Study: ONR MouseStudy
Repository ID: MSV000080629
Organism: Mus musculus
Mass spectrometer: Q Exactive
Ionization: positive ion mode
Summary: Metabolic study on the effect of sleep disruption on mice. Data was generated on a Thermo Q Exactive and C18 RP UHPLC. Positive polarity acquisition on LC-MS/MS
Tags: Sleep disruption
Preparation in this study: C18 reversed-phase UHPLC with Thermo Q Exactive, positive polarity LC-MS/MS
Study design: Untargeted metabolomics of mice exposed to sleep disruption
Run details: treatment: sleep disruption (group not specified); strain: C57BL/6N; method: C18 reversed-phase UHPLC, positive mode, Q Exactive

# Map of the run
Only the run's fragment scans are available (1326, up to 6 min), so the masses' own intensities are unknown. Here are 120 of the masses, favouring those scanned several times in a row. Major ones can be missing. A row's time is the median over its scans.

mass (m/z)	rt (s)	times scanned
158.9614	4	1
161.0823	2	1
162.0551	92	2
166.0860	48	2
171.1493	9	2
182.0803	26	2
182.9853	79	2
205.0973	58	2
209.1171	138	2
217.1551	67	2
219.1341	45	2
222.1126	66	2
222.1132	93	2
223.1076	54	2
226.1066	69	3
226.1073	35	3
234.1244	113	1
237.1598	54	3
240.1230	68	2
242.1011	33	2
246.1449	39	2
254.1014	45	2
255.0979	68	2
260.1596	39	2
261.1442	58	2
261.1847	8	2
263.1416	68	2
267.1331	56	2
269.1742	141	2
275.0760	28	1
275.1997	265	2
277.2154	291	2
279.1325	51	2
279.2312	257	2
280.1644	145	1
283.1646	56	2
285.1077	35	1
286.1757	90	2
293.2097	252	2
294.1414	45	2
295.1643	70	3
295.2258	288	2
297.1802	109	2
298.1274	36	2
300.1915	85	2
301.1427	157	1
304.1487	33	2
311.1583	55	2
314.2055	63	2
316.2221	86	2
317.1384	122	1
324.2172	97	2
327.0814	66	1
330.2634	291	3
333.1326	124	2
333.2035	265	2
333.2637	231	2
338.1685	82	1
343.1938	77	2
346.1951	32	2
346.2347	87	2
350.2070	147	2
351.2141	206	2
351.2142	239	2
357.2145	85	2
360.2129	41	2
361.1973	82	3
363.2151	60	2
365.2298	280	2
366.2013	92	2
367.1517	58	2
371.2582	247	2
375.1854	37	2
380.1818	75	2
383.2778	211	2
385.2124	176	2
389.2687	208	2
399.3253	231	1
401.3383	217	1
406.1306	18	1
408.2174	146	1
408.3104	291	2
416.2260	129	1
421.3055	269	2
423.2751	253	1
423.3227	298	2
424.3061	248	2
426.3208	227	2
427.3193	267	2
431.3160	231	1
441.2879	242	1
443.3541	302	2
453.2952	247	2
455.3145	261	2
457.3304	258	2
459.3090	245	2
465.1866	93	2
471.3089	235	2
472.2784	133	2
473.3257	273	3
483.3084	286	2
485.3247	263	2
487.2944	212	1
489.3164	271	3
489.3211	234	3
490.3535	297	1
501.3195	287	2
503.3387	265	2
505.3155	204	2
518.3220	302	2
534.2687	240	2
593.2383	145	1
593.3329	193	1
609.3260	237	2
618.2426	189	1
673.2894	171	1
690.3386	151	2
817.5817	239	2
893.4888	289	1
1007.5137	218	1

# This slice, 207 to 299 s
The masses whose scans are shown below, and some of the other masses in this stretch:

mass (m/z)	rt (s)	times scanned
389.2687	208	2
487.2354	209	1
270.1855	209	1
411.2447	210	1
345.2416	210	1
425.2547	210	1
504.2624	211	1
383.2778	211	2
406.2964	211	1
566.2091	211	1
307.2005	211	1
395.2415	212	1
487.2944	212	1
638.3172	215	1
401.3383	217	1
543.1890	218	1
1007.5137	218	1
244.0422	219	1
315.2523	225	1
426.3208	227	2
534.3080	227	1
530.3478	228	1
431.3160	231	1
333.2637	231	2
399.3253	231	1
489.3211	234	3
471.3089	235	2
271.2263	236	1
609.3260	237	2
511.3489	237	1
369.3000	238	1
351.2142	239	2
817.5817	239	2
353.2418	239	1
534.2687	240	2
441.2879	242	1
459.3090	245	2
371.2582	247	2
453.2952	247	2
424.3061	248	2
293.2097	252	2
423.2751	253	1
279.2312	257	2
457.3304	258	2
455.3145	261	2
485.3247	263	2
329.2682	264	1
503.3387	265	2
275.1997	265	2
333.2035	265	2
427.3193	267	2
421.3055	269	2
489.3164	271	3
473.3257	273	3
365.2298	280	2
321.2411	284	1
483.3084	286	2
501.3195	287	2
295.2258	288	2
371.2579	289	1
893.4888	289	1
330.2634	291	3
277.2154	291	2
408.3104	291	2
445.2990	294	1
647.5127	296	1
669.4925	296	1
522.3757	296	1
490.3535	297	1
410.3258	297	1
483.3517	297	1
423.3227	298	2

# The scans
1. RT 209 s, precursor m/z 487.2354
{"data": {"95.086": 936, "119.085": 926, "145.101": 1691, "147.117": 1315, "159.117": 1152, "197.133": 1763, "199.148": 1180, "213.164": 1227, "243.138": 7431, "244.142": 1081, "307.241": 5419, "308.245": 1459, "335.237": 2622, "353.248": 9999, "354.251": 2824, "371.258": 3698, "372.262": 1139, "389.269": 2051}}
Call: Ion C24H39O8S+, likely [M+H]+ of C24H38O8S; structure open. Class: Steroids and steroid derivatives.
Peaks: 389.269: C24H37O4+; 307.241: C23H31+; 243.138: C16H19O2+; 213.164: C16H21+; 199.148: C15H19+; 197.133: C15H17+; 159.117: C12H15+; 147.117: C11H15+; 145.101: C11H13+; 119.085: C9H11+; 95.086: C7H11+

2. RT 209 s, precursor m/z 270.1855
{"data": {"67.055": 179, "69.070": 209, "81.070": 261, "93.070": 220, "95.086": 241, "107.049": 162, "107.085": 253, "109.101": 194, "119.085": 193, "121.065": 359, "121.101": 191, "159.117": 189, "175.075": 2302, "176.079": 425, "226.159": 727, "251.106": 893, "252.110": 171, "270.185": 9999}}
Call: Ion formula probably C18H24NO+. Another ion of the same compound would help confirm this.

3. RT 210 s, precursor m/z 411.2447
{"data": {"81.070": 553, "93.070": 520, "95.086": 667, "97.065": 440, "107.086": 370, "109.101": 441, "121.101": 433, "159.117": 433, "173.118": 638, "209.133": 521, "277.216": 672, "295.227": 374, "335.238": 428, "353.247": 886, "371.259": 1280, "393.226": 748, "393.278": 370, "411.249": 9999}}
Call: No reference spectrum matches. No formula scored well. Low-mass fragments fit 173.118 C9H17O3+, 159.117 C12H15+, 121.101 C9H13+, 109.101 C8H13+, 107.086 C8H11+, 95.086 C7H11+, 93.070 C7H9+, 81.070 C6H9+.

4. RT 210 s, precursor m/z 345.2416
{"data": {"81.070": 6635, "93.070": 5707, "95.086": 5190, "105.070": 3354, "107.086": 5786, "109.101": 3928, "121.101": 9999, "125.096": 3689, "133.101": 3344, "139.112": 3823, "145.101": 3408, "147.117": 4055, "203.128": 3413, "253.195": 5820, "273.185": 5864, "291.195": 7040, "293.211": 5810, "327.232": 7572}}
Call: Ion formula probably C22H33O3+. This scan alone may not settle the call.
Peaks: 327.232: C22H31O2+; 293.211: C18H29O3+; 291.195: C18H27O3+; 273.185: C18H25O2+; 253.195: C19H25+; 147.117: C11H15+; 145.101: C11H13+; 139.112: C9H15O+; 133.101: C10H13+; 125.096: C8H13O+; 121.101: C9H13+; 109.101: C8H13+; 107.086: C8H11+; 105.070: C8H9+; 95.086: C7H11+; 93.070: C7H9+; 81.070: C6H9+

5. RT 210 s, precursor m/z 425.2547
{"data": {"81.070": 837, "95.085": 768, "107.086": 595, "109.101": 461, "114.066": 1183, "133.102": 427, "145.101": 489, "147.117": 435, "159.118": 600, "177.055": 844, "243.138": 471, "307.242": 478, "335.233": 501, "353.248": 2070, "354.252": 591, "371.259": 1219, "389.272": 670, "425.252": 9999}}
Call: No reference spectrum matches. No formula scored well. Low-mass fragments fit 159.118 C12H15+, 147.117 C11H15+, 145.101 C11H13+, 133.102 C10H13+, 109.101 C8H13+, 107.086 C8H11+, 95.085 C7H11+, 81.070 C6H9+.

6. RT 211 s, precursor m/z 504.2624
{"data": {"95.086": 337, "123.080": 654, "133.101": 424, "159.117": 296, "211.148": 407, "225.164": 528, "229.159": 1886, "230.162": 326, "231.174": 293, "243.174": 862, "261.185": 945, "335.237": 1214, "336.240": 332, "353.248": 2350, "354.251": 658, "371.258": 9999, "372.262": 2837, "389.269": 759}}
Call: Appears at about the same time as scan 1, and together they fit one molecule, C24H38O8S, as [M+H]+ there and [M+NH4]+ here. So this ion is probably C24H42NO8S+.

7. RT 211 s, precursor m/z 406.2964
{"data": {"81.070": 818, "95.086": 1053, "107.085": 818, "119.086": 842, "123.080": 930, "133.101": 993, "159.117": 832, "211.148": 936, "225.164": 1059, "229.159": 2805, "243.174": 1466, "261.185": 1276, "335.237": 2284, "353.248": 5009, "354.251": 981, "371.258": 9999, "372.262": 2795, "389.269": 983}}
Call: Ion C24H40NO4+, likely [M+NH4]+ of C24H36O4; structure open. Class: Steroids and steroid derivatives. This scan alone may not settle the call.
Chance of each structure for C24H36O4 [M+NH4]+: 3,12-Diketocholanic acid, CC(CCC(=O)O)C1CCC2C3CCC4CC(=O)CCC4(C)C3CC(=O)C12C 36%; 3,6-Diketocholanic acid, CC(CCC(=O)O)C1CCC2C3CC(=O)C4CC(=O)CCC4(C)C3CCC12C 4%; something else 60%
Peaks: 389.269: C24H37O4+; 371.258: C24H35O3+; 353.248: C24H33O2+; 335.237: C24H31O+; 261.185: C17H25O2+; 243.174: C17H23O+; 229.159: C16H21O+; 211.148: C16H19+; 159.117: C12H15+; 133.101: C10H13+; 123.080: C8H11O+; 119.086: C9H11+; 107.085: C8H11+; 95.086: C7H11+; 81.070: C6H9+

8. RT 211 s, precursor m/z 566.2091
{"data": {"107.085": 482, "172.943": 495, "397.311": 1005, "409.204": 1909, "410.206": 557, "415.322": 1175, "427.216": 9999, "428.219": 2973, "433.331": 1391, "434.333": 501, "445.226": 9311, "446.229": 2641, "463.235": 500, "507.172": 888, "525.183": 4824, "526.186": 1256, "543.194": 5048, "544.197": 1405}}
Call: Ion formula probably C31H33O10+. What was isolated is the M+1 isotope of that ion.

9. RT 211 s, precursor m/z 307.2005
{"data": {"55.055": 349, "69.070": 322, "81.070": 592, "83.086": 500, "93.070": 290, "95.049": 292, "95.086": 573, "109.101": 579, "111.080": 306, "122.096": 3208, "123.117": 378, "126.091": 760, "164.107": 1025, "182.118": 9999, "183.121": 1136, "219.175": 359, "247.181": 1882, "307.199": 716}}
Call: Ion formula probably C17H27N2O3+.
Peaks: 307.199: C17H27N2O3+ precursor; 247.181: C15H23N2O+; 182.118: C10H16NO2+; 164.107: C10H14NO+; 126.091: C7H12NO+; 122.096: C8H12N+; 109.101: C8H13+; 95.086: C7H11+; 83.086: C6H11+; 81.070: C6H9+

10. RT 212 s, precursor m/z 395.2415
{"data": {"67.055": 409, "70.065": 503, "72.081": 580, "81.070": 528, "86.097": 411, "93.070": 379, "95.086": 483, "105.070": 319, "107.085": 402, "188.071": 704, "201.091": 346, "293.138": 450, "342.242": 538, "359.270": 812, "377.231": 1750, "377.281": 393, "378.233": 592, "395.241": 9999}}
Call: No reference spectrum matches. No formula scored well. Neutral losses: H2O to 377.231. Low-mass fragments fit 107.085 C8H11+, 105.070 C8H9+, 95.086 C7H11+, 93.070 C7H9+, 86.097 C5H12N+, 81.070 C6H9+, 72.081 C4H10N+, 70.065 C4H8N+, 67.055 C5H7+.

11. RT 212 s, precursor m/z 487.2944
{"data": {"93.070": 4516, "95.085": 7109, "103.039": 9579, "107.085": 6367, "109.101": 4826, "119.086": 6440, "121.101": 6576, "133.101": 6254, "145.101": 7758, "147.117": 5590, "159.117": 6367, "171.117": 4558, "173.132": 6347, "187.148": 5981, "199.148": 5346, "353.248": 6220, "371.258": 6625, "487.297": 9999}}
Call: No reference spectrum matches. Candidate ion formulas, none certain: C31H39N2O3+, score 0.20. Low-mass fragments fit 173.132 C13H17+, 171.117 C13H15+, 159.117 C12H15+, 147.117 C11H15+, 145.101 C11H13+, 133.101 C10H13+, 121.101 C9H13+, 119.086 C9H11+, 109.101 C8H13+, 107.085 C8H11+, 103.039 C4H7O3+, 95.085 C7H11+, 93.070 C7H9+.

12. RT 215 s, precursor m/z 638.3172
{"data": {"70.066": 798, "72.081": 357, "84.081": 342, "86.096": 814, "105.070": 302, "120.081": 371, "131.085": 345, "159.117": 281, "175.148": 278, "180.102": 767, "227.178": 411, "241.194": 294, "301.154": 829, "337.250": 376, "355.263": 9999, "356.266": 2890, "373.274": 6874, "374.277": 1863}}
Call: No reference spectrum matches. No formula scored well. Low-mass fragments fit 86.096 C5H12N+, 70.066 C4H8N+.

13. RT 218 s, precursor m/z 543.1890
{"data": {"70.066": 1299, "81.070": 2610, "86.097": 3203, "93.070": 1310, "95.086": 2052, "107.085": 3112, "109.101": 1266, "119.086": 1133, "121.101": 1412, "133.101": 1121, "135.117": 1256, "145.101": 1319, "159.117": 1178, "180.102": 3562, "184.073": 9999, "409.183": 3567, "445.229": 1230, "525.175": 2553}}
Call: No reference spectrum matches. Candidate ion formulas, none certain: C34H27N2O5+, score 0.23. Low-mass fragments fit 159.117 C12H15+, 145.101 C11H13+, 135.117 C10H15+, 133.101 C10H13+, 121.101 C9H13+, 119.086 C9H11+, 109.101 C8H13+, 107.085 C8H11+, 95.086 C7H11+, 93.070 C7H9+, 86.097 C5H12N+, 81.070 C6H9+, 70.066 C4H8N+.

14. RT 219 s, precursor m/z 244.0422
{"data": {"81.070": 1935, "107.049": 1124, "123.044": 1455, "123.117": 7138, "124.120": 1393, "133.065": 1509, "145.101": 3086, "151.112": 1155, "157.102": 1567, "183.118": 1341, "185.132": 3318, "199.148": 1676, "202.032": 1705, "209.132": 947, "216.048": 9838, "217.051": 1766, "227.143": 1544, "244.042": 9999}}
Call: Ion formula probably C13H10NO2S+. This scan alone may not settle the call.

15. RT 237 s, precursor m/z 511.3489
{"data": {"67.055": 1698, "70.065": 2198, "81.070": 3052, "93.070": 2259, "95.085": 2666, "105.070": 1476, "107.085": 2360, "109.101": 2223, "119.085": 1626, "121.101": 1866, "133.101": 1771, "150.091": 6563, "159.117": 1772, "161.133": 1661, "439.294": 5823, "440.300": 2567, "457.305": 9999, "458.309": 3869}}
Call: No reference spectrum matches. Candidate ion formulas, none certain: C24H52N2O7P+, score 0.08. Low-mass fragments fit 161.133 C12H17+, 159.117 C12H15+, 133.101 C10H13+, 121.101 C9H13+, 119.085 C9H11+, 109.101 C8H13+, 107.085 C8H11+, 105.070 C8H9+, 95.085 C7H11+, 93.070 C7H9+, 81.070 C6H9+, 70.065 C4H8N+, 67.055 C5H7+.

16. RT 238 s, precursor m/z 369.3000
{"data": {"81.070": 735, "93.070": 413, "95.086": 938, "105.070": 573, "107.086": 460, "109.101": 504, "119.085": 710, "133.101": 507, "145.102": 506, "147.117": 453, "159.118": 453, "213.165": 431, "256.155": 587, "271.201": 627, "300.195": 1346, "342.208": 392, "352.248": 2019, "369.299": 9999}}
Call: Ion formula probably C22H41O4+.
Peaks: 369.299: C22H41O4+ precursor; 159.118: C12H15+; 147.117: C11H15+; 145.102: C11H13+; 133.101: C10H13+; 119.085: C9H11+; 109.101: C8H13+; 107.086: C8H11+; 105.070: C8H9+; 95.086: C7H11+; 93.070: C7H9+; 81.070: C6H9+

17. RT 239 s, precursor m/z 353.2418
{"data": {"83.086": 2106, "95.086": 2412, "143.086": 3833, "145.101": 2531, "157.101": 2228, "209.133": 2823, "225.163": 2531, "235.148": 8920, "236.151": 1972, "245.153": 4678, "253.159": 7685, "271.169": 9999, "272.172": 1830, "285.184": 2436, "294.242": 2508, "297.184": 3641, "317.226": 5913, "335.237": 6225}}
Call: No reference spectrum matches. Candidate ion formulas, none certain: C19H33N2O4+, score 0.10. Low-mass fragments fit 145.101 C11H13+, 143.086 C11H11+, 95.086 C7H11+, 83.086 C6H11+.

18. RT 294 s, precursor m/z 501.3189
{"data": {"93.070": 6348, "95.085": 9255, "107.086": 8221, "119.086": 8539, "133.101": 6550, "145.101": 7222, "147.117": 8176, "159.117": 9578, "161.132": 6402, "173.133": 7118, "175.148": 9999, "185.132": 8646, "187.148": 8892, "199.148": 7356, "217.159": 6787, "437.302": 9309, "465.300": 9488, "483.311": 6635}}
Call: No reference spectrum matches. No formula scored well. Neutral losses: H2O to 483.311, 2 H2O to 465.300, CH2O2 + H2O to 437.302. Low-mass fragments fit 173.133 C13H17+, 161.132 C12H17+, 159.117 C12H15+, 147.117 C11H15+, 145.101 C11H13+, 133.101 C10H13+, 119.086 C9H11+, 107.086 C8H11+, 95.085 C7H11+, 93.070 C7H9+.

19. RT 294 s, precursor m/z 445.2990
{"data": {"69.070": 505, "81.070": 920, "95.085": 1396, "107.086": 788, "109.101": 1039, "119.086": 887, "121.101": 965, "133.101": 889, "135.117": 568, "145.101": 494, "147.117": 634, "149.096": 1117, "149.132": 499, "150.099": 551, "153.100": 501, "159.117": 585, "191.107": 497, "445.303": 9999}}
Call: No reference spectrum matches. No formula scored well. Low-mass fragments fit 159.117 C12H15+, 149.132 C11H17+, 147.117 C11H15+, 145.101 C11H13+, 135.117 C10H15+, 133.101 C10H13+, 121.101 C9H13+, 119.086 C9H11+, 109.101 C8H13+, 107.086 C8H11+, 95.085 C7H11+, 81.070 C6H9+, 69.070 C5H9+.

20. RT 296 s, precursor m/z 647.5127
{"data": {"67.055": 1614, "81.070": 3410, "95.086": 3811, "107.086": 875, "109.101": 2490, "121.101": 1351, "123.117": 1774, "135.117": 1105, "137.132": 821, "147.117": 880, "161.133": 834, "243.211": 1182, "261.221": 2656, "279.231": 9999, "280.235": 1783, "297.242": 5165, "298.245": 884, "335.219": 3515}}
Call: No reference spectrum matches. Candidate ion formulas, none certain: C35H72N2O6P+, score 0.37. Low-mass fragments fit 161.133 C12H17+, 147.117 C11H15+, 137.132 C10H17+, 135.117 C10H15+, 123.117 C9H15+, 121.101 C9H13+, 109.101 C8H13+, 107.086 C8H11+, 95.086 C7H11+, 81.070 C6H9+, 67.055 C5H7+.

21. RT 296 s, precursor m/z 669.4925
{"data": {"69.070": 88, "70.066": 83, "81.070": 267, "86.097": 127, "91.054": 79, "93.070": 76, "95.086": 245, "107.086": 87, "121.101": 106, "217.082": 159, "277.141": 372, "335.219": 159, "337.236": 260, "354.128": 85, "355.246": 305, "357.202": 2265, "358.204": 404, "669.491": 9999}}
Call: Ion C36H70NaO9+, likely [M+Na]+ of C36H70O9; structure open. Another ion of the same compound would help confirm this.
Peaks: 669.491: C36H70NaO9+ precursor; 335.219: C18H32NaO4+; 121.101: C9H13+; 95.086: C7H11+; 81.070: C6H9+

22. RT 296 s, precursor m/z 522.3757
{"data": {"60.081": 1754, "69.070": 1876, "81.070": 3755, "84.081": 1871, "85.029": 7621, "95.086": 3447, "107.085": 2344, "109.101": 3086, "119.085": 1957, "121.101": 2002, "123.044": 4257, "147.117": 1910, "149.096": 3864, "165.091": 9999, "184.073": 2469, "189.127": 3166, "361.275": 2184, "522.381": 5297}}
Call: Ion C30H52NO6+, likely [M+H]+ of C30H51NO6; structure open. This scan alone may not settle the call.
Chance of each structure for C30H51NO6 [M+H]+: C[N+](C)(C)CC(CC(=O)[O-])OC(=O)CCCCCCCCCCCCCCCCc1cc(O)cc(O)c1 (in silico) 10%; CC(CCCCCCCCCCCCCCc1cc(O)cc(O)c1)C(=O)OC(CC(=O)[O-])C[N+](C)(C)C (in silico) 3%; something else 87%
Peaks: 522.381: C30H52NO6+ precursor; 361.275: C23H37O3+; 189.127: C13H17O+; 165.091: C10H13O2+; 149.096: C10H13O+; 147.117: C11H15+; 123.044: C7H7O2+; 121.101: C9H13+; 119.085: C9H11+; 109.101: C8H13+; 107.085: C8H11+; 95.086: C7H11+; 85.029: C4H5O2+; 84.081: C5H10N+; 81.070: C6H9+; 69.070: C5H9+; 60.081: C3H10N+

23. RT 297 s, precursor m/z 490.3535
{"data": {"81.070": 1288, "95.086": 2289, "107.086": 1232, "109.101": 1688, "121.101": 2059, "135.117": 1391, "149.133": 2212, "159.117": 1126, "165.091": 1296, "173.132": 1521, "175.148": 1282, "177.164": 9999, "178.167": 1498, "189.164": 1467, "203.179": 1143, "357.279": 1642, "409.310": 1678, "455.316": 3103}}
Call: Ion C29H48NO5+, likely [M+NH4]+ of C29H44O5; structure open.
Peaks: 455.316: C29H43O4+; 409.310: C28H41O2+; 357.279: C24H37O2+; 203.179: C15H23+; 189.164: C14H21+; 177.164: C13H21+; 175.148: C13H19+; 173.132: C13H17+; 165.091: C10H13O2+; 159.117: C12H15+; 149.133: C11H17+; 135.117: C10H15+; 121.101: C9H13+; 109.101: C8H13+; 107.086: C8H11+; 95.086: C7H11+; 81.070: C6H9+

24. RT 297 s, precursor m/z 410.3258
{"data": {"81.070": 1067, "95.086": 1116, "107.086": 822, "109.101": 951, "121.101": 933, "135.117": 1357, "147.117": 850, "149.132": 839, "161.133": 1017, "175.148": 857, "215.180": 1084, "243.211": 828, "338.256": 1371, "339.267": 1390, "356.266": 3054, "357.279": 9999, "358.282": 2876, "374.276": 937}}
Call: Likely Deoxycholic acid, CC(CCC(=O)O)C1CCC2C3CCC4CC(O)CCC4(C)C3CC(O)C12C or a close isomer (C24H40O4, [M+NH4]+). Class: Steroids and steroid derivatives.
Chance of each structure for C24H40O4 [M+NH4]+: Deoxycholic acid, CC(CCC(=O)O)C1CCC2C3CCC4CC(O)CCC4(C)C3CC(O)C12C 40%; Hyodeoxycholic acid, CC(CCC(=O)O)C1CCC2C3CC(O)C4CC(O)CCC4(C)C3CCC12C 8%; ChenoDeoxyCholic acid, CC(CCC(=O)O)C1CCC2C3C(O)CC4CC(O)CCC4(C)C3CCC12C 8%; CC(CCC(=O)O)C1CCC2C3CCC4CC(O)CCC4(C)C3C(O)CC12C 4%; 11beta,12beta-Dihydroxy-5beta-cholan-24-oic Acid, CC(CCC(=O)O)C1CCC2C3CCC4CCCCC4(C)C3C(O)C(O)C12C 4%; something else 36%
Peaks: 357.279: C24H37O2+; 339.267: C24H35O+; 215.180: C16H23+; 175.148: C13H19+; 161.133: C12H17+; 149.132: C11H17+; 147.117: C11H15+; 135.117: C10H15+; 121.101: C9H13+; 109.101: C8H13+; 107.086: C8H11+; 95.086: C7H11+; 81.070: C6H9+

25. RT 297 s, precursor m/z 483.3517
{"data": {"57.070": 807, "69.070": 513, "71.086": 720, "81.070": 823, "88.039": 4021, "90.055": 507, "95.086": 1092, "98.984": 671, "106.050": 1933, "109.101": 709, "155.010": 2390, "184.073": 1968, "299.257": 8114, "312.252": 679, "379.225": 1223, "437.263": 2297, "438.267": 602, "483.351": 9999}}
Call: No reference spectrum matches. No formula scored well. Low-mass fragments fit 109.101 C8H13+, 106.050 C3H8NO3+, 95.086 C7H11+, 90.055 C3H8NO2+, 88.039 C3H6NO2+, 81.070 C6H9+, 71.086 C5H11+, 69.070 C5H9+, 57.070 C4H9+.

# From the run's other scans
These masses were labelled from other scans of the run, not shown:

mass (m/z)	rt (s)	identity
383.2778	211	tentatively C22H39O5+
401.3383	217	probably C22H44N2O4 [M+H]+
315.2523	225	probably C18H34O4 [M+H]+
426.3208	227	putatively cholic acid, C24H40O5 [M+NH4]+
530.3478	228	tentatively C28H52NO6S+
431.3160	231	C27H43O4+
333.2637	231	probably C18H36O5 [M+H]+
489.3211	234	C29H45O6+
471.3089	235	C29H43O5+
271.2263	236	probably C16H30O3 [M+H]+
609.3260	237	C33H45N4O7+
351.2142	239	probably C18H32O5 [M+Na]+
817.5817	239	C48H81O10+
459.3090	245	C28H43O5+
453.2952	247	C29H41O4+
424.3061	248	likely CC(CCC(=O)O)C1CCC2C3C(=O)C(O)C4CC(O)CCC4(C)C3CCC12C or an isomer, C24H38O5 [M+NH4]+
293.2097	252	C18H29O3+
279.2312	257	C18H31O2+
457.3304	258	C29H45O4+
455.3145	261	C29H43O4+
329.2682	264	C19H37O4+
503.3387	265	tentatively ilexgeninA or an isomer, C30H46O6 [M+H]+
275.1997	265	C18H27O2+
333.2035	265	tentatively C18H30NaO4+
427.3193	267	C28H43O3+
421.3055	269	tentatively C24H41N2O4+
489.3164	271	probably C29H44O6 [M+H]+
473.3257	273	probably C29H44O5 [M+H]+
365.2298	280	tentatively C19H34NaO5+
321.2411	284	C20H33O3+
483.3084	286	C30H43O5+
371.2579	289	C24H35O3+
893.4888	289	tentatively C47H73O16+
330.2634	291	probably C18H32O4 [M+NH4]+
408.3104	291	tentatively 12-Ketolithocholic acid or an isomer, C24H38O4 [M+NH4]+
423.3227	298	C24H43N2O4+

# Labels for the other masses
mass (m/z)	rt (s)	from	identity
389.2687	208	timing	probably [M+H]+ of the molecule that gives 406.2964 (C24H36O4)
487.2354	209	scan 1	probably C24H38O8S [M+H]+
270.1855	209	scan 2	tentatively C18H24NO+
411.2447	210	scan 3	no label
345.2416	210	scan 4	tentatively C22H33O3+
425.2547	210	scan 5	no label
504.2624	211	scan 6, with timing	probably [M+NH4]+ of the molecule that gives 487.2354 (C24H38O8S)
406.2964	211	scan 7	probably C24H36O4 [M+NH4]+
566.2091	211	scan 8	perhaps an isotope peak of C31H33O10+
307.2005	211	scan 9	tentatively C17H27N2O3+
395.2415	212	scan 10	no label
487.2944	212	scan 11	no label
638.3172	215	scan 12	no label
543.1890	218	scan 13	no label
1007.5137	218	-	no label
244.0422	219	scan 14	tentatively C13H10NO2S+
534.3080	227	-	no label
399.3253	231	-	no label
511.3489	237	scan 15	no label
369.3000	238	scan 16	tentatively C22H41O4+
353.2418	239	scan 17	no label
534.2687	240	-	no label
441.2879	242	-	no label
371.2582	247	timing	probably [M+H-2H2O]+ of the molecule that gives 424.3061 (C24H38O5)
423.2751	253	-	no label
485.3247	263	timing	probably [M+H-H2O]+ of the molecule that gives 503.3387 (tentatively ilexgeninA or an isomer)
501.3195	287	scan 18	no label
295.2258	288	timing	probably [M+H-H2O]+ of the molecule that gives 330.2634 (C18H32O4)
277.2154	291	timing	probably [M+H-2H2O]+ of the molecule that gives 330.2634 (C18H32O4)
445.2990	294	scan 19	no label
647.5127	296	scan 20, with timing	probably [M+H]+ of the molecule that gives 669.4925 (C36H70O9)
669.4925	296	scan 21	probably C36H70O9 [M+Na]+
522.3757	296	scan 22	probably C30H51NO6 [M+H]+
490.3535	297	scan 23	probably C29H44O5 [M+NH4]+
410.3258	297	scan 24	likely Deoxycholic acid or an isomer, C24H40O4 [M+NH4]+
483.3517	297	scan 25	no label

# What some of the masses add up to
- At 209 s, 2 masses probably come from one molecule, C24H38O8S: 487.2354 [M+H]+ and 504.2624 [M+NH4]+.
- At 211 s, 2 masses probably come from one molecule, C24H36O4: 406.2964 [M+NH4]+ and 389.2687 [M+H]+.
- At 248 s, 2 masses probably come from one molecule, likely CC(CCC(=O)O)C1CCC2C3C(=O)C(O)C4CC(O)CCC4(C)C3CCC12C or an isomer (C24H38O5): 424.3061 [M+NH4]+ and 371.2582 [M+H-2H2O]+.
- At 265 s, 2 masses probably come from one molecule, tentatively ilexgeninA or an isomer (C30H46O6): 503.3387 [M+H]+ and 485.3247 [M+H-H2O]+.
- At 291 s, 3 masses probably come from one molecule, C18H32O4: 330.2634 [M+NH4]+, 295.2258 [M+H-H2O]+ and 277.2154 [M+H-2H2O]+.
- At 296 s, 2 masses probably come from one molecule, C36H70O9: 669.4925 [M+Na]+ and 647.5127 [M+H]+.